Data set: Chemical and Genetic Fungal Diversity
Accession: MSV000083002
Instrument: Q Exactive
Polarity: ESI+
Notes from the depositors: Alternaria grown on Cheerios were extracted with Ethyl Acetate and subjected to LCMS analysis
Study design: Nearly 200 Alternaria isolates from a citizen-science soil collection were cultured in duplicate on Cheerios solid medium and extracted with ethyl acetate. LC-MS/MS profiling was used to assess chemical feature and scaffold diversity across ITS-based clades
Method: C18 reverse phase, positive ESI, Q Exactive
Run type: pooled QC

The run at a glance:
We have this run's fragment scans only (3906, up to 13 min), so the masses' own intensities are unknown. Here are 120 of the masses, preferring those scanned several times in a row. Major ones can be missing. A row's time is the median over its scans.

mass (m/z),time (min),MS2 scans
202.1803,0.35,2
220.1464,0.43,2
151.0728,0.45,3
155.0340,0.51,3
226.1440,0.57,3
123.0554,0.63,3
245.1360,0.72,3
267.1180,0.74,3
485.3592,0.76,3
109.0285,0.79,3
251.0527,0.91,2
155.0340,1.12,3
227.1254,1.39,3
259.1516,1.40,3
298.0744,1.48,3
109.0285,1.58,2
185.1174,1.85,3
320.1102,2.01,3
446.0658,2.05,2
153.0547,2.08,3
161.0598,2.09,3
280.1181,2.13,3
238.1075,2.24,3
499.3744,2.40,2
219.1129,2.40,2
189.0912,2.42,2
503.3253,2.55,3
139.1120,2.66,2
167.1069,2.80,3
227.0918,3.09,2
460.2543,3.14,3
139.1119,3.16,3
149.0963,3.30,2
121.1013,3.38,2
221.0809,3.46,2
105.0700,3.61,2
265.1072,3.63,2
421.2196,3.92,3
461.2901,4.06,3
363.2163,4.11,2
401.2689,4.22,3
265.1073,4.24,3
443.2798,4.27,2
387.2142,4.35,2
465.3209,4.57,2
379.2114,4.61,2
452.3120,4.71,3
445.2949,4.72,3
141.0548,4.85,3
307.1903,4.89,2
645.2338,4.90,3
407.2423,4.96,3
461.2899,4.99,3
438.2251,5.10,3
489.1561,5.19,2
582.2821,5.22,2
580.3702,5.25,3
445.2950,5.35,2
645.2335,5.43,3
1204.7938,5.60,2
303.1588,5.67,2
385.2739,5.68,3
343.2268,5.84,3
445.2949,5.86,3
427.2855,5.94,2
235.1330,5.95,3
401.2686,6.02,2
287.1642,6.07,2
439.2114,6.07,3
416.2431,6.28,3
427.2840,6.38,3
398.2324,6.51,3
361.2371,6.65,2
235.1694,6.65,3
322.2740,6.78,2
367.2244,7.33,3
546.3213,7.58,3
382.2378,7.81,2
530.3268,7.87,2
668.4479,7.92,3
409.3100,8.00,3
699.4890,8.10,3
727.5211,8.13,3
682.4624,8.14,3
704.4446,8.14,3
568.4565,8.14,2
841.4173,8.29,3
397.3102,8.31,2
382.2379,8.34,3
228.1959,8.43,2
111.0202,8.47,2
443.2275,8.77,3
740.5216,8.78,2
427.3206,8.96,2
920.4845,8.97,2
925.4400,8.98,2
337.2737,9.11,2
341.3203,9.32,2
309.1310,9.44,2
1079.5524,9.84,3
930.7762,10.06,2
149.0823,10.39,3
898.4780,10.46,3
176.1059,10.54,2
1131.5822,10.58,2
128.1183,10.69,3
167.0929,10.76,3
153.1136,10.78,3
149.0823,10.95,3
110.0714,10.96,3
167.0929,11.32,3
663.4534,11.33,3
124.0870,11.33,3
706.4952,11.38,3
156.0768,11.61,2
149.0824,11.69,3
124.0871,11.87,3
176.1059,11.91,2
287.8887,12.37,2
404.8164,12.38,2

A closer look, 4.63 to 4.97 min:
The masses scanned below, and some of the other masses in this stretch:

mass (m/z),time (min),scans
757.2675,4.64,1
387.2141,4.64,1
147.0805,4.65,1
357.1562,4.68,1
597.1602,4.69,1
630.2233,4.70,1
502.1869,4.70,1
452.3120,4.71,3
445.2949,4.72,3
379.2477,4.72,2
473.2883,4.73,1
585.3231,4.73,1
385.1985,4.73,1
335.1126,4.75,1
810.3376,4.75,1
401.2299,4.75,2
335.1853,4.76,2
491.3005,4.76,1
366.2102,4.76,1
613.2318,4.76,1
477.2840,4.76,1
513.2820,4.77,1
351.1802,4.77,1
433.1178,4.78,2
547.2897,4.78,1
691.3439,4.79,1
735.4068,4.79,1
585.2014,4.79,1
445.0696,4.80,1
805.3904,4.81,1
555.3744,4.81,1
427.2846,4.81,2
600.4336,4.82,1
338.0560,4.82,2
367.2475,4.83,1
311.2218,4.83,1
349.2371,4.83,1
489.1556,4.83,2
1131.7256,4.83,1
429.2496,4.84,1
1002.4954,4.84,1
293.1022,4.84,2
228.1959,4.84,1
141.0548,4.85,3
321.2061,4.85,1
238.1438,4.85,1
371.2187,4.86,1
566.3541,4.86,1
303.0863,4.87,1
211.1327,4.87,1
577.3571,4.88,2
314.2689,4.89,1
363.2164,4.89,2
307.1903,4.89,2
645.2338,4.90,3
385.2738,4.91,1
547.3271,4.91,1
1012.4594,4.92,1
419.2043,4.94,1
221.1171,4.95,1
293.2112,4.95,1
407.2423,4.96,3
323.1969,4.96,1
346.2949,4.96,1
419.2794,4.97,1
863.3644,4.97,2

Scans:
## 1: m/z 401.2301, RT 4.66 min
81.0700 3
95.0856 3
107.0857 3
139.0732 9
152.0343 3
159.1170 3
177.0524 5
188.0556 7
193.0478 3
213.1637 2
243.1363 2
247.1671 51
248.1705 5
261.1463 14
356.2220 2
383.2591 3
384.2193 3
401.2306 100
Likely formula C22H34O5 ([M+Na]+, ion C22H34NaO5+).
Fragment ions: m/z 81.0700 C6H9+; m/z 95.0856 C7H11+; m/z 107.0857 C8H11+; m/z 139.0732 C6H12NaO2+; m/z 159.1170 C12H15+; m/z 177.0524 C8H10NaO3+; m/z 193.0478 C8H10NaO4+; m/z 213.1637 C16H21+ (C6H13NaO5 lost); m/z 243.1363 C14H20NaO2+ (C8H14O3 lost); m/z 247.1671 C14H24NaO2+ (C8H10O3 lost); m/z 261.1463 C14H22NaO3+ (C8H12O2 lost); m/z 401.2306 C22H34NaO5+ (precursor)

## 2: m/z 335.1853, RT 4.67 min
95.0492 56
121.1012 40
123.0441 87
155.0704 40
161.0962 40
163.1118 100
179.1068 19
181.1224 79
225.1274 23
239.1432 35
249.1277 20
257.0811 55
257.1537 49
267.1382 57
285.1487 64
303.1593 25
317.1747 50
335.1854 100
Ion formula C19H27O5+; adduct and structure open.
Fragment ions: m/z 95.0492 C6H7O+; m/z 121.1012 C9H13+; m/z 123.0441 C7H7O2+; m/z 155.0704 C8H11O3+ (C11H16O2 lost); m/z 161.0962 C11H13O+ (C8H14O4 lost); m/z 163.1118 C11H15O+ (C8H12O4 lost); m/z 179.1068 C11H15O2+ (C8H12O3 lost); m/z 181.1224 C11H17O2+ (C8H10O3 lost); m/z 225.1274 C16H17O+; m/z 239.1432 C17H19O+; m/z 249.1277 C18H17O+; m/z 257.1537 C17H21O2+ (C2H6O3 lost); m/z 267.1382 C18H19O2+; m/z 285.1487 C18H21O3+; m/z 303.1593 C18H23O4+ (CH4O lost); m/z 317.1747 C19H25O4+ (H2O lost); m/z 335.1854 C19H27O5+ (precursor)

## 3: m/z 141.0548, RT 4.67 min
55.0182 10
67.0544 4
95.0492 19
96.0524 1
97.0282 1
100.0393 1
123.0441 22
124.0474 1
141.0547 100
Ion formula C7H9O3+; adduct and structure open.
Fragment ions: m/z 55.0182 C3H3O+ (C4H6O2 lost); m/z 67.0544 C5H7+ (C2H2O3 lost); m/z 95.0492 C6H7O+ (CH2O2 lost); m/z 123.0441 C7H7O2+ (H2O lost); m/z 141.0547 C7H9O3+ (precursor)

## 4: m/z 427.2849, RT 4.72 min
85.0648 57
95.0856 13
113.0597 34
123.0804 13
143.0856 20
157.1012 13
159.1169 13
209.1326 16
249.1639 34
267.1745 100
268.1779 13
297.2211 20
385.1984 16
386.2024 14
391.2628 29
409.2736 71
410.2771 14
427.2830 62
Ion formula C27H39O4+; adduct and structure open.
Fragment ions: m/z 85.0648 C5H9O+; m/z 95.0856 C7H11+; m/z 113.0597 C6H9O2+; m/z 123.0804 C8H11O+; m/z 143.0856 C11H11+; m/z 157.1012 C12H13+; m/z 159.1169 C12H15+; m/z 209.1326 C16H17+; m/z 249.1639 C19H21+ (C8H18O4 lost); m/z 267.1745 C19H23O+ (C8H16O3 lost); m/z 297.2211 C21H29O+ (C6H10O3 lost); m/z 391.2628 C27H35O2+ (2 H2O lost); m/z 409.2736 C27H37O3+ (H2O lost); m/z 427.2830 C27H39O4+ (precursor)

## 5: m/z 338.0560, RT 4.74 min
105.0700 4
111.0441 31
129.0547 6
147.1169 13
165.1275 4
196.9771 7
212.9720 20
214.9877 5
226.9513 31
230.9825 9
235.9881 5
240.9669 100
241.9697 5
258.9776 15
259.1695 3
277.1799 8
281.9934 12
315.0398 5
Likely inorganic or metal-containing ion. A better scan would help confirm this.

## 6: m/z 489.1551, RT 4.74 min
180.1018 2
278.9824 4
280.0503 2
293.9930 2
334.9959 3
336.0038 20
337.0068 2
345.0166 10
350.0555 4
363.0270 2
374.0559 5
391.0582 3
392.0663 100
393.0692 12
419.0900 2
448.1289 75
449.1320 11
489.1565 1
No formula scored well. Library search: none.

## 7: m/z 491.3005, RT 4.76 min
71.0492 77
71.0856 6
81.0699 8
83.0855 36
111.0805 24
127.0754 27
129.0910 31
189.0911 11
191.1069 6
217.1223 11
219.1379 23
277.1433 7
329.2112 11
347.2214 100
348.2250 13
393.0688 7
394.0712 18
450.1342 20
Ion formula probably C28H43O7+.
Fragment ions: m/z 71.0492 C4H7O+; m/z 71.0856 C5H11+; m/z 81.0699 C6H9+; m/z 83.0855 C6H11+; m/z 111.0805 C7H11O+; m/z 127.0754 C7H11O2+; m/z 129.0910 C7H13O2+; m/z 189.0911 C12H13O2+; m/z 191.1069 C12H15O2+; m/z 217.1223 C14H17O2+; m/z 219.1379 C14H19O2+; m/z 277.1433 C16H21O4+; m/z 329.2112 C21H29O3+ (C7H14O4 lost); m/z 347.2214 C21H31O4+ (C7H12O3 lost)

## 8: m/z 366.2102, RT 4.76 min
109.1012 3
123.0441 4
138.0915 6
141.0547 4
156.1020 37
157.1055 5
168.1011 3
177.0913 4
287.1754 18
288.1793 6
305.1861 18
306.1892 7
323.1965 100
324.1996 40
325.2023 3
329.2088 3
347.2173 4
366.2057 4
Low-mass fragments fit 156.1020 C8H14NO2+, 138.0915 C8H12NO+. No formula scored well. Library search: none.

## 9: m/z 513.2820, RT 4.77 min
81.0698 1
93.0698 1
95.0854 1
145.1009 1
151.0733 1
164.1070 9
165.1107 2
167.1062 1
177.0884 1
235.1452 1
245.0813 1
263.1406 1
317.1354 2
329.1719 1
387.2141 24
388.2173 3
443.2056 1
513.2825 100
Ion formula probably C28H42NaO7+.
Fragment ions: m/z 151.0733 C7H12NaO2+; m/z 245.0813 C14H13O4+; m/z 317.1354 C16H22NaO5+ (C12H20O2 lost); m/z 387.2141 C21H32NaO5+ (C7H10O2 lost); m/z 513.2825 C28H42NaO7+ (precursor)

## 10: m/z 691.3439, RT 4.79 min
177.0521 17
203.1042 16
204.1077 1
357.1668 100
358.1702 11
Likely formula C19H26O5 ([2M+Na]+, ion C38H52NaO10+). This ion alone may not settle the call.
Fragment ions: m/z 177.0521 C8H10NaO3+; m/z 203.1042 C11H16NaO2+; m/z 357.1668 C19H26NaO5+

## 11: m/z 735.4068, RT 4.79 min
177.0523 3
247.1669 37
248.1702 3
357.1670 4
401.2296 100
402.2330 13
Likely formula C41H60O10 ([M+Na]+, ion C41H60NaO10+). This ion alone may not settle the call.
Fragment ions: m/z 247.1669 C14H24NaO2+; m/z 357.1670 C19H26NaO5+; m/z 401.2296 C22H34NaO5+

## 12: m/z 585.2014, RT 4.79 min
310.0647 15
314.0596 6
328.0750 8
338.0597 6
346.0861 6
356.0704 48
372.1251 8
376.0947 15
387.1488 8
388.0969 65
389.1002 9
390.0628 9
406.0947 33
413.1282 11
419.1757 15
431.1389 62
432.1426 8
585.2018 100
Ranked ion formulas (unconfirmed): C28H33N4O8S+, score 0.09. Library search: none.

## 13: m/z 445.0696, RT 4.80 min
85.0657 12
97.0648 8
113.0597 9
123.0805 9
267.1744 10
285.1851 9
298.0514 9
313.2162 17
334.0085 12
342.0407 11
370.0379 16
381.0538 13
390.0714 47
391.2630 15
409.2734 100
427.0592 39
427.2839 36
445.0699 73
Ion formula probably C20H17N2O8S+.

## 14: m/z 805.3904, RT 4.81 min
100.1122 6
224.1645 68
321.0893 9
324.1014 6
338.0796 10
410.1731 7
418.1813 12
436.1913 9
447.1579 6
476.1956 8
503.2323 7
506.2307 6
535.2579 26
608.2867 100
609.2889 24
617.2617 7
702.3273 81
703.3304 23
Low-mass fragments fit 100.1122 C6H14N+. No formula scored well. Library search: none.

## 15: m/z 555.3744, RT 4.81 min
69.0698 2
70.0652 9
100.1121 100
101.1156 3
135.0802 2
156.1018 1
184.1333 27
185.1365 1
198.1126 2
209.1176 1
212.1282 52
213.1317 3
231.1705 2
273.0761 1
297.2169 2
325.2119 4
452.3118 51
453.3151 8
Likely formula C28H50N4O7 ([M+H]+, ion C28H51N4O7+).
Fragment ions: m/z 70.0652 C4H8N+; m/z 100.1121 C6H14N+; m/z 184.1333 C10H18NO2+; m/z 212.1282 C11H18NO3+; m/z 325.2119 C17H29N2O4+; m/z 452.3118 C24H42N3O5+ (C4H9NO2 lost)

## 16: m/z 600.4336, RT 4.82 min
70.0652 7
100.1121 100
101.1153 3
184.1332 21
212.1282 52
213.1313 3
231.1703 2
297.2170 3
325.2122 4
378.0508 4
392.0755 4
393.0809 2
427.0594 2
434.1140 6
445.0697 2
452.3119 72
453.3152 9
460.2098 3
Likely formula C30H54N4O7 ([M+NH4]+, ion C30H58N5O7+).
Fragment ions: m/z 70.0652 C4H8N+; m/z 100.1121 C6H14N+; m/z 184.1332 C10H18NO2+; m/z 212.1282 C11H18NO3+; m/z 325.2122 C17H29N2O4+; m/z 452.3119 C24H42N3O5+ (C6H16N2O2 lost)

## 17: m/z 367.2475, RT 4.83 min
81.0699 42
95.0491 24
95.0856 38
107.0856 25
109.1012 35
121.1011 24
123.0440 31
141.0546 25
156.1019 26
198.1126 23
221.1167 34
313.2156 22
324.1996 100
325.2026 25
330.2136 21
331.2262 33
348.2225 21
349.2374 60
Likely formula C21H34O5 ([M+H]+, ion C21H35O5+).
Fragment ions: m/z 81.0699 C6H9+; m/z 95.0491 C6H7O+; m/z 95.0856 C7H11+; m/z 107.0856 C8H11+; m/z 109.1012 C8H13+; m/z 121.1011 C9H13+; m/z 123.0440 C7H7O2+; m/z 141.0546 C7H9O3+; m/z 221.1167 C13H17O3+ (C8H18O2 lost); m/z 313.2156 C21H29O2+ (3 H2O lost); m/z 331.2262 C21H31O3+ (2 H2O lost); m/z 349.2374 C21H33O4+ (H2O lost)

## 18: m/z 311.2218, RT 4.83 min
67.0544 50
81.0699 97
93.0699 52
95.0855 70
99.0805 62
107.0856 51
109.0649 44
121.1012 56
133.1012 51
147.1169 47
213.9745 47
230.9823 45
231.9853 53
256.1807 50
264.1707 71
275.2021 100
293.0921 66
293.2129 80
Ion formula C18H31O4+; adduct and structure open.
Fragment ions: m/z 67.0544 C5H7+; m/z 81.0699 C6H9+; m/z 93.0699 C7H9+; m/z 95.0855 C7H11+; m/z 99.0805 C6H11O+; m/z 107.0856 C8H11+; m/z 109.0649 C7H9O+; m/z 121.1012 C9H13+ (C9H18O4 lost); m/z 133.1012 C10H13+ (C8H18O4 lost); m/z 147.1169 C11H15+ (C7H16O4 lost)

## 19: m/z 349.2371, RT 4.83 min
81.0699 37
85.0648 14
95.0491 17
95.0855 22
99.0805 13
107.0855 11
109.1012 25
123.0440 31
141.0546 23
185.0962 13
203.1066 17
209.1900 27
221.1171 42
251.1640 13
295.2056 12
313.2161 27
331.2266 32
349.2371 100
Ion formula C21H33O4+; adduct and structure open. Class: Prenol lipids.
Fragment ions: m/z 81.0699 C6H9+; m/z 85.0648 C5H9O+; m/z 95.0491 C6H7O+; m/z 95.0855 C7H11+; m/z 99.0805 C6H11O+; m/z 107.0855 C8H11+; m/z 109.1012 C8H13+; m/z 123.0440 C7H7O2+; m/z 141.0546 C7H9O3+; m/z 185.0962 C13H13O+; m/z 203.1066 C13H15O2+ (C8H18O2 lost); m/z 209.1900 C14H25O+ (C7H8O3 lost); m/z 221.1171 C13H17O3+ (C8H16O lost); m/z 251.1640 C15H23O3+ (C6H10O lost); m/z 295.2056 C21H27O+ (3 H2O lost); m/z 313.2161 C21H29O2+ (2 H2O lost); m/z 331.2266 C21H31O3+ (H2O lost); m/z 349.2371 C21H33O4+ (precursor)

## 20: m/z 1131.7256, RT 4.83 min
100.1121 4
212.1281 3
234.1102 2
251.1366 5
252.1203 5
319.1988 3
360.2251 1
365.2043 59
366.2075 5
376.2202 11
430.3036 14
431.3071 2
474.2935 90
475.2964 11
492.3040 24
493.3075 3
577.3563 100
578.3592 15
Elutes with scan 15, and the two masses fit one molecule, C28H50N4O7, as [M+H]+ there and [2M+Na]+ here. So this ion is probably C56H100N8NaO14+.

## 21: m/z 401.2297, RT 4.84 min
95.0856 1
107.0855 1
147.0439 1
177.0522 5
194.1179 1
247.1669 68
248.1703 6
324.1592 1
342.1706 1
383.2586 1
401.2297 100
Likely formula C22H34O5 ([M+Na]+, ion C22H34NaO5+).
Candidates for C22H34O5 [M+Na]+, with the chance of each: 0.09 Tricycloalternarene 7b, COC1CCC2=C(CC3C(C(C)CCC(O)C(C)(C)O)=CCC3(C)O2)C1=O; 0.07 Tricycloalternarene 7a, COC1CCC(=O)C2=C1OC1(C)CC=C(C(C)CCC(O)C(C)(C)O)C1C2; 0.84 something else
Fragment ions: m/z 177.0522 C8H10NaO3+; m/z 247.1669 C14H24NaO2+ (C8H10O3 lost); m/z 401.2297 C22H34NaO5+ (precursor)

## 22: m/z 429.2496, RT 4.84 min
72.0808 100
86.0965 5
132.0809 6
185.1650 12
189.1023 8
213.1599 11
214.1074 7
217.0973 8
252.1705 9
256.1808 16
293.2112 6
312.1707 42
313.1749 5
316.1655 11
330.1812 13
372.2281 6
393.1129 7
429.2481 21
Likely formula C23H32N4O4 ([M+H]+, ion C23H33N4O4+). Class: Carboxylic acids and derivatives.
Candidates for C23H32N4O4 [M+H]+, with the chance of each: 0.10 CCC1C(=O)NC(CC(C)C)C(=O)N(C)C(=Cc2ccccc2)C(=O)NCC(=O)N1C (in silico); 0.90 something else
Fragment ions: m/z 72.0808 C4H10N+; m/z 86.0965 C5H12N+; m/z 132.0809 C9H10N+; m/z 185.1650 C10H21N2O+; m/z 189.1023 C11H13N2O+; m/z 213.1599 C11H21N2O2+; m/z 214.1074 C10H16NO4+; m/z 217.0973 C12H13N2O2+; m/z 252.1705 C13H22N3O2+ (C10H11NO2 lost); m/z 256.1808 C16H22N3+ (C7H11NO4 lost); m/z 293.2112 C18H29O3+ (C5H4N4O lost); m/z 312.1707 C18H22N3O2+ (C5H11NO2 lost); m/z 316.1655 C17H22N3O3+ (C6H11NO lost); m/z 330.1812 C18H24N3O3+ (C5H9NO lost); m/z 372.2281 C21H30N3O3+ (C2H3NO lost); m/z 429.2481 C23H33N4O4+ (precursor)

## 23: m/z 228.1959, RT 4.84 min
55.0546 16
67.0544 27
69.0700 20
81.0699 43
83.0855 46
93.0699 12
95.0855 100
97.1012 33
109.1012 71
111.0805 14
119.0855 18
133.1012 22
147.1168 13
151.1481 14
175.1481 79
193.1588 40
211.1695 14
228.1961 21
Ion formula C13H26NO2+; adduct and structure open.
Fragment ions: m/z 55.0546 C4H7+ (C9H19NO2 lost); m/z 67.0544 C5H7+ (C8H19NO2 lost); m/z 69.0700 C5H9+ (C8H17NO2 lost); m/z 81.0699 C6H9+ (C7H17NO2 lost); m/z 83.0855 C6H11+ (C7H15NO2 lost); m/z 93.0699 C7H9+; m/z 95.0855 C7H11+ (C6H15NO2 lost); m/z 97.1012 C7H13+ (C6H13NO2 lost); m/z 109.1012 C8H13+ (C5H13NO2 lost); m/z 111.0805 C7H11O+ (C6H15NO lost); m/z 119.0855 C9H11+; m/z 133.1012 C10H13+; m/z 147.1168 C11H15+; m/z 151.1481 C11H19+ (C2H7NO2 lost); m/z 175.1481 C13H19+ (2 H2O + NH3 lost); m/z 193.1588 C13H21O+ (H2O + NH3 lost); m/z 211.1695 C13H23O2+ (NH3 lost); m/z 228.1961 C13H26NO2+ (precursor)

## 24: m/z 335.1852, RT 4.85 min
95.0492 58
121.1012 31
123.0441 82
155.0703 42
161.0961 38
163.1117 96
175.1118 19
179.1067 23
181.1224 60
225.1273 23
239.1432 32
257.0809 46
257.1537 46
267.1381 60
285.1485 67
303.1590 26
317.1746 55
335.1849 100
Elutes with scan 10, and together they fit one molecule, C19H26O5, as [2M+Na]+ there and [M+H]+ here. The ion is then C19H27O5+.
Fragment ions: m/z 95.0492 C6H7O+; m/z 121.1012 C9H13+; m/z 123.0441 C7H7O2+; m/z 155.0703 C8H11O3+ (C11H16O2 lost); m/z 161.0961 C11H13O+ (C8H14O4 lost); m/z 163.1117 C11H15O+ (C8H12O4 lost); m/z 175.1118 C12H15O+ (C7H12O4 lost); m/z 179.1067 C11H15O2+ (C8H12O3 lost); m/z 181.1224 C11H17O2+ (C8H10O3 lost); m/z 225.1273 C16H17O+; m/z 239.1432 C17H19O+; m/z 257.1537 C17H21O2+ (C2H6O3 lost); m/z 267.1381 C18H19O2+; m/z 285.1485 C18H21O3+; m/z 303.1590 C18H23O4+ (CH4O lost); m/z 317.1746 C19H25O4+ (H2O lost); m/z 335.1849 C19H27O5+ (precursor)

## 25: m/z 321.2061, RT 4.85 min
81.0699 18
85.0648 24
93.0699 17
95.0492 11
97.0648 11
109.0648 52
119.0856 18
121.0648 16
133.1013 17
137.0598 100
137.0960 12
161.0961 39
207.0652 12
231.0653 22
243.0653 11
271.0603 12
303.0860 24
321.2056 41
Ion formula C19H29O4+; adduct and structure open.
Fragment ions: m/z 81.0699 C6H9+; m/z 85.0648 C5H9O+; m/z 93.0699 C7H9+; m/z 95.0492 C6H7O+; m/z 97.0648 C6H9O+; m/z 109.0648 C7H9O+; m/z 119.0856 C9H11+; m/z 121.0648 C8H9O+; m/z 133.1013 C10H13+ (C9H16O4 lost); m/z 137.0598 C8H9O2+ (C11H20O2 lost); m/z 137.0960 C9H13O+ (C10H16O3 lost); m/z 161.0961 C11H13O+ (C8H16O3 lost); m/z 207.0652 C11H11O4+ (C8H18 lost); m/z 321.2056 C19H29O4+ (precursor)

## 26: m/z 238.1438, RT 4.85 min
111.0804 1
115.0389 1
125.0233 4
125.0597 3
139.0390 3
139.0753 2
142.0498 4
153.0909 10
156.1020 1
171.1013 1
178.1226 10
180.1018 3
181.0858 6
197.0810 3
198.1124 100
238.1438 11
Ion formula C13H20NO3+; adduct and structure open.
Fragment ions: m/z 125.0233 C6H5O3+ (C7H15N lost); m/z 153.0909 C9H13O2+ (C4H7NO lost); m/z 178.1226 C11H16NO+ (C2H4O2 lost); m/z 181.0858 C10H13O3+ (C3H7N lost); m/z 198.1124 C10H16NO3+ (C3H4 lost); m/z 238.1438 C13H20NO3+ (precursor)

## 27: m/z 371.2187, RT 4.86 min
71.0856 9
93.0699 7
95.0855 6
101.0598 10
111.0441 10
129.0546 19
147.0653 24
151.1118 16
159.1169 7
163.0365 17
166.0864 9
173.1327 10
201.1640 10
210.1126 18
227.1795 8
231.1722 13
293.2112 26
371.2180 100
Likely formula C21H32O4 ([M+Na]+, ion C21H32NaO4+).
Fragment ions: m/z 71.0856 C5H11+; m/z 93.0699 C7H9+; m/z 95.0855 C7H11+; m/z 101.0598 C5H9O2+; m/z 111.0441 C6H7O2+; m/z 129.0546 C6H9O3+; m/z 147.0653 C6H11O4+; m/z 151.1118 C10H15O+; m/z 159.1169 C12H15+; m/z 163.0365 C7H8NaO3+; m/z 173.1327 C13H17+ (C8H15NaO4 lost); m/z 201.1640 C15H21+ (C6H11NaO4 lost); m/z 227.1795 C17H23+ (C4H9NaO4 lost); m/z 231.1722 C14H24NaO+ (C7H8O3 lost); m/z 293.2112 C18H29O3+ (C3H3NaO lost); m/z 371.2180 C21H32NaO4+ (precursor)

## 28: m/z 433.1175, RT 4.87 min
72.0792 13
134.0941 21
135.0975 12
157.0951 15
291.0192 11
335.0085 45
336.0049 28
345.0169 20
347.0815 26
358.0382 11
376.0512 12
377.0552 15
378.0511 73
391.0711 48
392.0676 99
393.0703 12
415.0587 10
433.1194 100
Losses from the precursor: C3H6 to 391.0711, C4H8 to 377.0552. No formula scored well. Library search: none.

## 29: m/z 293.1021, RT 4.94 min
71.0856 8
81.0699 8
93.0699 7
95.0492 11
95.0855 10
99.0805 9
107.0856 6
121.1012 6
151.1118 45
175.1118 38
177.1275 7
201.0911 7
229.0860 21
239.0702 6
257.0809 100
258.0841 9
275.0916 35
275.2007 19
[M+H]+ of C15H16O6; a weak lead is Altenuene, COc1cc(O)c2c(c1)C1=CC(O)C(O)CC1(C)OC2=O or something close to it.
Candidates for C15H16O6 [M+H]+, with the chance of each: 0.37 Altenuene, COc1cc(O)c2c(c1)C1=CC(O)C(O)CC1(C)OC2=O; 0.63 something else
Fragment ions: m/z 71.0856 C5H11+; m/z 81.0699 C6H9+; m/z 93.0699 C7H9+; m/z 95.0492 C6H7O+ (C9H10O5 lost); m/z 95.0855 C7H11+ (C8H6O6 lost); m/z 99.0805 C6H11O+ (C9H6O5 lost); m/z 107.0856 C8H11+ (C7H6O6 lost); m/z 121.1012 C9H13+ (C6H4O6 lost); m/z 175.1118 C12H15O+ (C3H2O5 lost); m/z 177.1275 C12H17O+ (C3O5 lost); m/z 201.0911 C13H13O2+ (C2H4O4 lost); m/z 229.0860 C14H13O3+ (CH2O2 + H2O lost); m/z 239.0702 C15H11O3+ (3 H2O lost); m/z 257.0809 C15H13O4+ (2 H2O lost); m/z 275.0916 C15H15O5+ (H2O lost)

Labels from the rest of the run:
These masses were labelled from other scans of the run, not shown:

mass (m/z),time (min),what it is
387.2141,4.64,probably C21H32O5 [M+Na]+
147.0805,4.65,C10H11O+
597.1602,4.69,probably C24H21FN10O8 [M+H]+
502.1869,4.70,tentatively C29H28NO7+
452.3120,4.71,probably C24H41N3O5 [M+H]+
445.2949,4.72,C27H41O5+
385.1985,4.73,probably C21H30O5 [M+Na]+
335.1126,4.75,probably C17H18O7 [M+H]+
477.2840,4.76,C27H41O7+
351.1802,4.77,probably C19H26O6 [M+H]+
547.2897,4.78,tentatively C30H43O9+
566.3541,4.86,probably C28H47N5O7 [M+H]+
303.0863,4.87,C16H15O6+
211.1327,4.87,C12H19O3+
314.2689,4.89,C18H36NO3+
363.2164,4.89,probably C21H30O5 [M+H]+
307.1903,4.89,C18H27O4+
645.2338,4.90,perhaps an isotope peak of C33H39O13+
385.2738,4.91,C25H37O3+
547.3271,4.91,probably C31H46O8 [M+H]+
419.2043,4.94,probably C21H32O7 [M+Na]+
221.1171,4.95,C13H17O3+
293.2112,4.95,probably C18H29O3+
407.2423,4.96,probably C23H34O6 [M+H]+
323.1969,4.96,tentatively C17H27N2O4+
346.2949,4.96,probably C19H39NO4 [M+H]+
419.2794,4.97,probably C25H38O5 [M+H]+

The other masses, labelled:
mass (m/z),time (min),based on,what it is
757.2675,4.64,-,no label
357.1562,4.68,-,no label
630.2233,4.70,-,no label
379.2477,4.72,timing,probably [M+H]+ of the molecule that gives 401.2299 (C22H34O5)
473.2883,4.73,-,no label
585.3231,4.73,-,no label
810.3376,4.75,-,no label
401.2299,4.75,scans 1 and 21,probably C22H34O5 [M+Na]+
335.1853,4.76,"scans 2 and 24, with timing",probably [M+H]+ of the molecule that gives 691.3439 (C19H26O5)
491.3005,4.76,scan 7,tentatively C28H43O7+
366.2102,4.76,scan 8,no label
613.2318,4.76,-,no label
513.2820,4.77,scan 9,tentatively C28H42NaO7+
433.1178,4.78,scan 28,no label
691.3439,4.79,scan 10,probably C19H26O5 [2M+Na]+
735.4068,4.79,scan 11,probably C41H60O10 [M+Na]+
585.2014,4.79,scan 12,no label
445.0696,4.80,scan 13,tentatively C20H17N2O8S+
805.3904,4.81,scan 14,no label
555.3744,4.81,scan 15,probably C28H50N4O7 [M+H]+
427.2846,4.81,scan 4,C27H39O4+
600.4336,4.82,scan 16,probably C30H54N4O7 [M+NH4]+
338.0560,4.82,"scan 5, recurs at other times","probably an inorganic or metal-containing ion (perhaps background, or a peak's tail)"
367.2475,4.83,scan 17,probably C21H34O5 [M+H]+
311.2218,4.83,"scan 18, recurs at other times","C18H31O4+ (perhaps background, or a peak's tail)"
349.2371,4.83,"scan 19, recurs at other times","C21H33O4+ (perhaps background, or a peak's tail)"
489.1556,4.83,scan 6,no label
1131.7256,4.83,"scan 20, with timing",probably [2M+Na]+ of the molecule that gives 555.3744 (C28H50N4O7)
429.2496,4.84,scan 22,probably C23H32N4O4 [M+H]+
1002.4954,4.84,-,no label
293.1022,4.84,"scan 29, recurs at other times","tentatively Altenuene or an isomer, C15H16O6 [M+H]+ (perhaps background, or a peak's tail)"
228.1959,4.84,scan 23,C13H26NO2+
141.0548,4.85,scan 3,C7H9O3+
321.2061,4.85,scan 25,C19H29O4+
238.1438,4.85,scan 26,C13H20NO3+
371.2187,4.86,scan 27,probably C21H32O4 [M+Na]+
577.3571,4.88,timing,probably [M+Na]+ of the molecule that gives 555.3744 (C28H50N4O7)
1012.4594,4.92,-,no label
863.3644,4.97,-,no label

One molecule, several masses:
- At 4.75 min, 2 masses probably come from one molecule, C22H34O5: 401.2299 [M+Na]+ and 379.2477 [M+H]+.
- At 4.79 min, 2 masses probably come from one molecule, C19H26O5: 691.3439 [2M+Na]+ and 335.1853 [M+H]+.
- At 4.81 min, 3 masses probably come from one molecule, C28H50N4O7: 555.3744 [M+H]+, 577.3571 [M+Na]+ and 1131.7256 [2M+Na]+.